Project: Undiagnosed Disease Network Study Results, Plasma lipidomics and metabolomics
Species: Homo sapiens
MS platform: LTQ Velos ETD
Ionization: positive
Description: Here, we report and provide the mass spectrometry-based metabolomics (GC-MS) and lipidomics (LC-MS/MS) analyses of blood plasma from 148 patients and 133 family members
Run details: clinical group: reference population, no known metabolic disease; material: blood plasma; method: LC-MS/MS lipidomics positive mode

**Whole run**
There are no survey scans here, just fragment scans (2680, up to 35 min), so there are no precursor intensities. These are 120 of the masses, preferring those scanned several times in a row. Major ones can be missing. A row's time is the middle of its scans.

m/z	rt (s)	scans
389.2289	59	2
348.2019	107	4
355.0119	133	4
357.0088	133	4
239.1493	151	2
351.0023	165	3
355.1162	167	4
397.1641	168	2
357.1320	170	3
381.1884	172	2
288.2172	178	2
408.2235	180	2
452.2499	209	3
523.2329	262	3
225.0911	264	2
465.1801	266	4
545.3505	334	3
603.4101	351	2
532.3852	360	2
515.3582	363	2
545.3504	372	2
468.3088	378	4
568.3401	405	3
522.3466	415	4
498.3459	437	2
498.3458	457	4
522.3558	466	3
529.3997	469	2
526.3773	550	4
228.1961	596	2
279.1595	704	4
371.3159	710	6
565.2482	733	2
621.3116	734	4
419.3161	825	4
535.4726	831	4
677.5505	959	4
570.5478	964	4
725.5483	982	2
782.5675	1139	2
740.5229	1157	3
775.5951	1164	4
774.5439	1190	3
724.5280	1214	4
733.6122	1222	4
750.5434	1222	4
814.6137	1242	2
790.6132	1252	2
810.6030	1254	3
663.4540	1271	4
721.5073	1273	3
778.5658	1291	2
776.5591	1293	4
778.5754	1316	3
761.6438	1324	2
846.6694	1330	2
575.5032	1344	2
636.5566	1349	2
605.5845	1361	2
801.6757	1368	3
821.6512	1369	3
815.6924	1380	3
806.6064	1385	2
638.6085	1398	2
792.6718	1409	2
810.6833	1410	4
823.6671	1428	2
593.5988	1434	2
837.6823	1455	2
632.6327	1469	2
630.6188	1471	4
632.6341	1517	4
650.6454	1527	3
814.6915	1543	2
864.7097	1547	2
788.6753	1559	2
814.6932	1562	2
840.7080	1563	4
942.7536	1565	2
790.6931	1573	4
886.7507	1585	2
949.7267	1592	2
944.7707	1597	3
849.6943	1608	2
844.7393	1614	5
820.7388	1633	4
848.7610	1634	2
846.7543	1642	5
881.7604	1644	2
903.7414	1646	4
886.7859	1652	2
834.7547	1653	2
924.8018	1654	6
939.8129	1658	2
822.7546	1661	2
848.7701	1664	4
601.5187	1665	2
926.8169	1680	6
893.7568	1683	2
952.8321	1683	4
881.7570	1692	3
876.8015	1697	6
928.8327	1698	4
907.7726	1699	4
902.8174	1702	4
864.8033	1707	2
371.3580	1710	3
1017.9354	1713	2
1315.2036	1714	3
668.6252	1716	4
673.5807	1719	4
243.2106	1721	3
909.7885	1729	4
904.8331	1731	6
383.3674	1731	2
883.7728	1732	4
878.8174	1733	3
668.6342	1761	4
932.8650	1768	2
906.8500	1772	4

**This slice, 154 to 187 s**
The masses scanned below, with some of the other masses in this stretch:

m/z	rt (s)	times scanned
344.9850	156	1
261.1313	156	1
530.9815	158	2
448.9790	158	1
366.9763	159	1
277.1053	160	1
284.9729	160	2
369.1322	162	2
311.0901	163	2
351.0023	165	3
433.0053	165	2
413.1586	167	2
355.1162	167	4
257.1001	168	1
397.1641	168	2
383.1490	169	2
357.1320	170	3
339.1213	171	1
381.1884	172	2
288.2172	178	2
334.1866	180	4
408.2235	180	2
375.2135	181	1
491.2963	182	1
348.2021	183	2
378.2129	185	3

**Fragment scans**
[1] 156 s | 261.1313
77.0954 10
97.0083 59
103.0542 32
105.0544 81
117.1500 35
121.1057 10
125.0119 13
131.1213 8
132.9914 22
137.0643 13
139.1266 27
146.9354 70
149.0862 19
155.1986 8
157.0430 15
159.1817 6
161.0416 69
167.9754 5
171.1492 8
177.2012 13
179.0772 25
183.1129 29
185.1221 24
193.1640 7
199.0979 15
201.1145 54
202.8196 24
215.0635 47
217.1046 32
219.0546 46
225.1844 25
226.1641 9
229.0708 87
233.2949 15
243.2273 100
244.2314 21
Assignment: Composition C10H22NaO6+; not identified further. Another ion of the same compound would help confirm this. Much of the strong signal is not assigned to this ion.

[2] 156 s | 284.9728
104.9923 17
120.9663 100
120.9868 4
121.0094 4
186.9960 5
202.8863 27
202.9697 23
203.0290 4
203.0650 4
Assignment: Likely inorganic or metal-containing ion.

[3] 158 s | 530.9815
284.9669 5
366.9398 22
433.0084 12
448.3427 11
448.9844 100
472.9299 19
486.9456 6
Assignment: Likely inorganic or metal-containing ion.

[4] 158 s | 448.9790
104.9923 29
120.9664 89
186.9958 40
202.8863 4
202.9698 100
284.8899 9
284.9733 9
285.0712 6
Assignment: Likely inorganic or metal-containing ion.

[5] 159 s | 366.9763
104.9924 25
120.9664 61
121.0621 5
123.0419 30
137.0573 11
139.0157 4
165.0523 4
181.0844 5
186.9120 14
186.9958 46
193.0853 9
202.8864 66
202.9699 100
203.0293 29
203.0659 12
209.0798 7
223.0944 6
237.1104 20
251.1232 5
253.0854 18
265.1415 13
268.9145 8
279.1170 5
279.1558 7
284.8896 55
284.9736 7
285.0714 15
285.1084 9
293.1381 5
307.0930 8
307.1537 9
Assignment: Reads as salt cluster ion (C6H12O10PNa4+).

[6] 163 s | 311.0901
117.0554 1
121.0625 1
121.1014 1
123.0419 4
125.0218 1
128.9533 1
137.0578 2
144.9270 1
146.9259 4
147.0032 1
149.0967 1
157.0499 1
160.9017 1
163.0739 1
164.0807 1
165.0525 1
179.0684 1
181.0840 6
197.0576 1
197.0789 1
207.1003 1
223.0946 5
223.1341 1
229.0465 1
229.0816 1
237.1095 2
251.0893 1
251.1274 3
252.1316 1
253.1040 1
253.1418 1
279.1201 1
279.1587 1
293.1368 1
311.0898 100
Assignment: Small ions: 157.0499 C7H9O4+, 149.0967 C10H13O+, 121.1014 C9H13+, 117.0554 C5H9O3+.

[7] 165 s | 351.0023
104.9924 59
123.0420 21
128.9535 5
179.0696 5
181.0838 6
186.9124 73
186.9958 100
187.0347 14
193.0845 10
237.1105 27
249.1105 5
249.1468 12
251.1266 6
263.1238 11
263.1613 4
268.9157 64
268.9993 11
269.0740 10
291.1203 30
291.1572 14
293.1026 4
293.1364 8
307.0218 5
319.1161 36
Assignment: Reads as salt cluster ion (C8H12O8Na5+). A better scan would help confirm this.

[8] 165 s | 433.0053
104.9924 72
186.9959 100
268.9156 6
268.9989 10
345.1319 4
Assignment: Reads as salt cluster ion (C10H15O10Na6+).

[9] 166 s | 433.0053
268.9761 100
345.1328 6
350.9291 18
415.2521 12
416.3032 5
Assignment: Reads as salt cluster ion (C10H15O10Na6+). A better scan would help confirm this.

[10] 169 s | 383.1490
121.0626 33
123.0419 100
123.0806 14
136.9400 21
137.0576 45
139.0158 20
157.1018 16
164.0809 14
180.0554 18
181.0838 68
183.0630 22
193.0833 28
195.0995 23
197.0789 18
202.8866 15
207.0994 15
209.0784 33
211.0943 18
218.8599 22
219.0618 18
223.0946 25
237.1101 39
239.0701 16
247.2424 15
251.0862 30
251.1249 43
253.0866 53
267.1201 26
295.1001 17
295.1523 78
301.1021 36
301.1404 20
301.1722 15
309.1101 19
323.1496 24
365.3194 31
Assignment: Small ions: 157.1018 C12H13+, 123.0806 C8H11O+.

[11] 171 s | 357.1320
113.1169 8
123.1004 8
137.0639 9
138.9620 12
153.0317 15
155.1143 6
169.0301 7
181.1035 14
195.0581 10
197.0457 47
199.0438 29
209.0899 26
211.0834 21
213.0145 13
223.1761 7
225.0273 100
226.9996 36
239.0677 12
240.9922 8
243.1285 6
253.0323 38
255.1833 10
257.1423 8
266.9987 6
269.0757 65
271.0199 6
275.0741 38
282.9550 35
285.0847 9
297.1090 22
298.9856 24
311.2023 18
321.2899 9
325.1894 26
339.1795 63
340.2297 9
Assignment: Tentative composition C12H25N2O8S+. A better scan would help confirm this. Much of the strong signal is not assigned to this ion.

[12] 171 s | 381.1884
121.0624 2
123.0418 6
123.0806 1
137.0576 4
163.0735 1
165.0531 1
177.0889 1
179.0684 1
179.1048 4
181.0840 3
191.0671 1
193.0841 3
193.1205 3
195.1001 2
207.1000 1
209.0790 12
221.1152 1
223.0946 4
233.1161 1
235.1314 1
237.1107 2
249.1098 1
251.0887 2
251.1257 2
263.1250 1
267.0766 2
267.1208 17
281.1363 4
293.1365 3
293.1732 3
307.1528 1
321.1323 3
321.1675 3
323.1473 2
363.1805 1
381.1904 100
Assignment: Ion C18H30NaO7+, likely [M+Na]+ of C18H30O7; structure open.
Fragment ions:
- 121.0624 C6H10NaO+
- 123.0418 C5H8NaO2+
- 123.0806 C8H11O+
- 137.0576 C6H10NaO2+
- 163.0735 C8H12NaO2+
- 165.0531 C7H10NaO3+
- 177.0889 C9H14NaO2+
- 179.0684 C8H12NaO3+
- 179.1048 C9H16NaO2+
- 181.0840 C8H14NaO3+
- 193.0841 C9H14NaO3+ (loss of C9H16O4)
- 193.1205 C10H18NaO2+ (loss of C8H12O5)
- 195.1001 C9H16NaO3+ (loss of C9H14O4)
- 207.1000 C10H16NaO3+ (loss of C8H14O4)
- 209.0790 C9H14NaO4+ (loss of C9H16O3)
- 221.1152 C11H18NaO3+ (loss of C7H12O4)
- 223.0946 C10H16NaO4+ (loss of C8H14O3)
- 233.1161 C12H18NaO3+ (loss of C6H12O4)
- 235.1314 C12H20NaO3+ (loss of C6H10O4)
- 237.1107 C11H18NaO4+ (loss of C7H12O3)
- 249.1098 C12H18NaO4+ (loss of C6H12O3)
- 251.0887 C11H16NaO5+ (loss of C7H14O2)
- 251.1257 C12H20NaO4+ (loss of C6H10O3)
- 263.1250 C13H20NaO4+ (loss of C5H10O3)
- 267.1208 C12H20NaO5+ (loss of C6H10O2)
- 281.1363 C13H22NaO5+ (loss of C5H8O2)
- 293.1365 C14H22NaO5+ (loss of C4H8O2)
- 293.1732 C15H26NaO4+ (loss of C3H4O3)
- 307.1528 C15H24NaO5+ (loss of C3H6O2)
- 321.1323 C15H22NaO6+ (loss of C3H8O)
- 321.1675 C16H26NaO5+ (loss of C2H4O2)
- 323.1473 C15H24NaO6+ (loss of C3H6O)
- 381.1904 C18H30NaO7+ (precursor)

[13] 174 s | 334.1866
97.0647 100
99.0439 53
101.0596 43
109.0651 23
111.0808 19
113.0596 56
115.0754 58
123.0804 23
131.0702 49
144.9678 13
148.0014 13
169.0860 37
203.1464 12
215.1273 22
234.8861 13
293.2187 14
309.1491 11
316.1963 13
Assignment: Ion C15H28NO7+, likely [M+NH4]+ of C15H24O7; structure open. A better scan would help confirm this.
Fragment ions:
- 97.0647 C6H9O+
- 99.0439 C5H7O2+
- 101.0596 C5H9O2+
- 109.0651 C7H9O+
- 111.0808 C7H11O+
- 113.0596 C6H9O2+
- 115.0754 C6H11O2+
- 123.0804 C8H11O+
- 131.0702 C6H11O3+
- 169.0860 C9H13O3+ (loss of C6H15NO4)
- 215.1273 C11H19O4+ (loss of C4H9NO3)

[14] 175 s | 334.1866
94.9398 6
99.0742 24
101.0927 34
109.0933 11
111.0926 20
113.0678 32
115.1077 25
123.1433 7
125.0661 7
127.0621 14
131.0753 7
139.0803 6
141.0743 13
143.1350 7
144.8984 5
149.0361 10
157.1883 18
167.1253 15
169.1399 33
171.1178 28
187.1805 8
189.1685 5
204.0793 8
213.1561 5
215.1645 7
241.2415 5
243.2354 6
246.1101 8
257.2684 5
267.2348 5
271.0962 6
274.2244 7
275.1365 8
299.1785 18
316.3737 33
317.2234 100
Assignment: Composition C15H28NO7+; not identified further. A better scan would help confirm this. Much of the strong signal is not assigned to this ion.

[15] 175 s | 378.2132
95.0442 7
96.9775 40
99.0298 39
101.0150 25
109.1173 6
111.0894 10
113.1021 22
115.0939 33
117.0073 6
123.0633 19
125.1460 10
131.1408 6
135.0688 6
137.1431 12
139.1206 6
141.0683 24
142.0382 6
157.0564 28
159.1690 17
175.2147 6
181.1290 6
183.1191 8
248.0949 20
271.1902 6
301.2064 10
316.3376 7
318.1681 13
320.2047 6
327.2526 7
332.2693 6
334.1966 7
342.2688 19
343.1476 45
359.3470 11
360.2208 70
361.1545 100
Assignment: Tentative composition C17H32NO8+. A better scan would help confirm this. Much of the strong signal is not assigned to this ion.

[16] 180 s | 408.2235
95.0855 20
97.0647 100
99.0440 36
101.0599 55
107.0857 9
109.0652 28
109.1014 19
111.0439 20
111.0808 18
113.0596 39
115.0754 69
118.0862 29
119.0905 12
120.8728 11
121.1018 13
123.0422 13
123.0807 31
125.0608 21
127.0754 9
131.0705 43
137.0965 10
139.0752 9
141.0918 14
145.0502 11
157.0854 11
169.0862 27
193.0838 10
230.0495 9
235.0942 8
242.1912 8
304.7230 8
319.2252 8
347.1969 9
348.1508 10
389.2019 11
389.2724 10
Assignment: Candidate ion formulas, none certain: C18H34NO9+, score 0.82. Under C18H34NO9+: fragments: 242.1912 C17H24N+, 169.0862 C9H13O3+, 157.0854 C8H13O3+, 145.0502 C6H9O4+, 141.0918 C8H13O2+, 139.0752 C8H11O2+, 137.0965 C9H13O+, 131.0705 C6H11O3+, 127.0754 C7H11O2+, 125.0608 C7H9O2+, 123.0807 C8H11O+, 121.1018 C9H13+, 115.0754 C6H11O2+, 113.0596 C6H9O2+, 111.0808 C7H11O+, 111.0439 C6H7O2+, 109.1014 C8H13+, 109.0652 C7H9O+, 107.0857 C8H11+, 101.0599 C5H9O2+, 99.0440 C5H7O2+, 97.0647 C6H9O+, 95.0855 C7H11+.

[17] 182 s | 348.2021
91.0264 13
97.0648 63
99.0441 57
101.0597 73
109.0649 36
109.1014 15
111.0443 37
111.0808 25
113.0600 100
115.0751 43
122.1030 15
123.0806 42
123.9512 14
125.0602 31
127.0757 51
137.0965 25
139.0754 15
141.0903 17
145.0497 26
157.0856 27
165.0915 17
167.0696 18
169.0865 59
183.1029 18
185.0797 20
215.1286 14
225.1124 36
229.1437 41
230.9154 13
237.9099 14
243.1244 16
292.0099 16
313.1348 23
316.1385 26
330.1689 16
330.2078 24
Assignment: Ion C16H30NO7+, likely [M+NH4]+ of C16H26O7; structure open.
Fragment ions:
- 97.0648 C6H9O+
- 99.0441 C5H7O2+
- 101.0597 C5H9O2+
- 109.0649 C7H9O+
- 109.1014 C8H13+
- 111.0443 C6H7O2+
- 111.0808 C7H11O+
- 113.0600 C6H9O2+
- 115.0751 C6H11O2+
- 123.0806 C8H11O+
- 125.0602 C7H9O2+
- 127.0757 C7H11O2+
- 137.0965 C9H13O+
- 139.0754 C8H11O2+
- 141.0903 C8H13O2+
- 145.0497 C6H9O4+
- 157.0856 C8H13O3+ (loss of C8H17NO4)
- 165.0915 C10H13O2+
- 167.0696 C9H11O3+
- 169.0865 C9H13O3+ (loss of C7H17NO4)
- 215.1286 C11H19O4+ (loss of C5H11NO3)
- 229.1437 C12H21O4+ (loss of C4H9NO3)
- 330.1689 C16H26O7+•

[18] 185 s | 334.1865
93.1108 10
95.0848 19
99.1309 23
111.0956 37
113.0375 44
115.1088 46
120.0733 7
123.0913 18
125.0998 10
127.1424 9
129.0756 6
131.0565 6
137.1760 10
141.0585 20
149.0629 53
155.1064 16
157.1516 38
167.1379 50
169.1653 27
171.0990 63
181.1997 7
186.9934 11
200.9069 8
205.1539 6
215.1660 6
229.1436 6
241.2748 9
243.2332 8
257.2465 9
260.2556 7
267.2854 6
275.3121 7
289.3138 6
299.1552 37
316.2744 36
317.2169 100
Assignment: Composition C15H28NO7+; not identified further. A better scan would help confirm this. Much of the strong signal is not assigned to this ion.

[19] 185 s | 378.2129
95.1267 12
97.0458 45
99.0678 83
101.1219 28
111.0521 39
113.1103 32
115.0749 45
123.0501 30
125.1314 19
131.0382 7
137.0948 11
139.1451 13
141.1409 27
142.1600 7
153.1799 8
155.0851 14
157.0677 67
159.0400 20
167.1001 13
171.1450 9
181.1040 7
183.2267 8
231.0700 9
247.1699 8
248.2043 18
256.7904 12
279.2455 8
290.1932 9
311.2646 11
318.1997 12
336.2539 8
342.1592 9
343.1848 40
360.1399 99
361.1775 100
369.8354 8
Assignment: Tentative composition C17H32NO8+. A better scan would help confirm this. Much of the strong signal is not assigned to this ion.

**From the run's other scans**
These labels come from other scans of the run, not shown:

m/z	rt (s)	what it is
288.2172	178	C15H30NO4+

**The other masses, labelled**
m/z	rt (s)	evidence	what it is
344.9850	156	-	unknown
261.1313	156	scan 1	probably C10H22NaO6+ (the spectrum may be mixed)
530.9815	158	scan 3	probably an inorganic or metal-containing ion
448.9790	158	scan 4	probably an inorganic or metal-containing ion
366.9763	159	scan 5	probably a salt cluster ion
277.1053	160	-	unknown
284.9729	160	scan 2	probably an inorganic or metal-containing ion
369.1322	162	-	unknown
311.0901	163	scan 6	unknown
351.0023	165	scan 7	probably a salt cluster ion
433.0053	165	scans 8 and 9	probably a salt cluster ion
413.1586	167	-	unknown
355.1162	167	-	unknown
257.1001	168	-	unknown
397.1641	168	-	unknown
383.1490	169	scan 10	unknown
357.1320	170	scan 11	tentatively C12H25N2O8S+ (the spectrum may be mixed)
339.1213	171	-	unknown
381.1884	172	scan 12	probably C18H30O7 [M+Na]+
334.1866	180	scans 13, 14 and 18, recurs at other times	probably C15H24O7 [M+NH4]+ (perhaps background, or a peak's tail)
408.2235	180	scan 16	unknown
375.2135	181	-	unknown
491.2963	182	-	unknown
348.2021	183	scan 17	probably C16H26O7 [M+NH4]+
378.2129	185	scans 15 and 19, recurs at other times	tentatively C17H32NO8+ (the spectrum may be mixed) (perhaps background, or a peak's tail)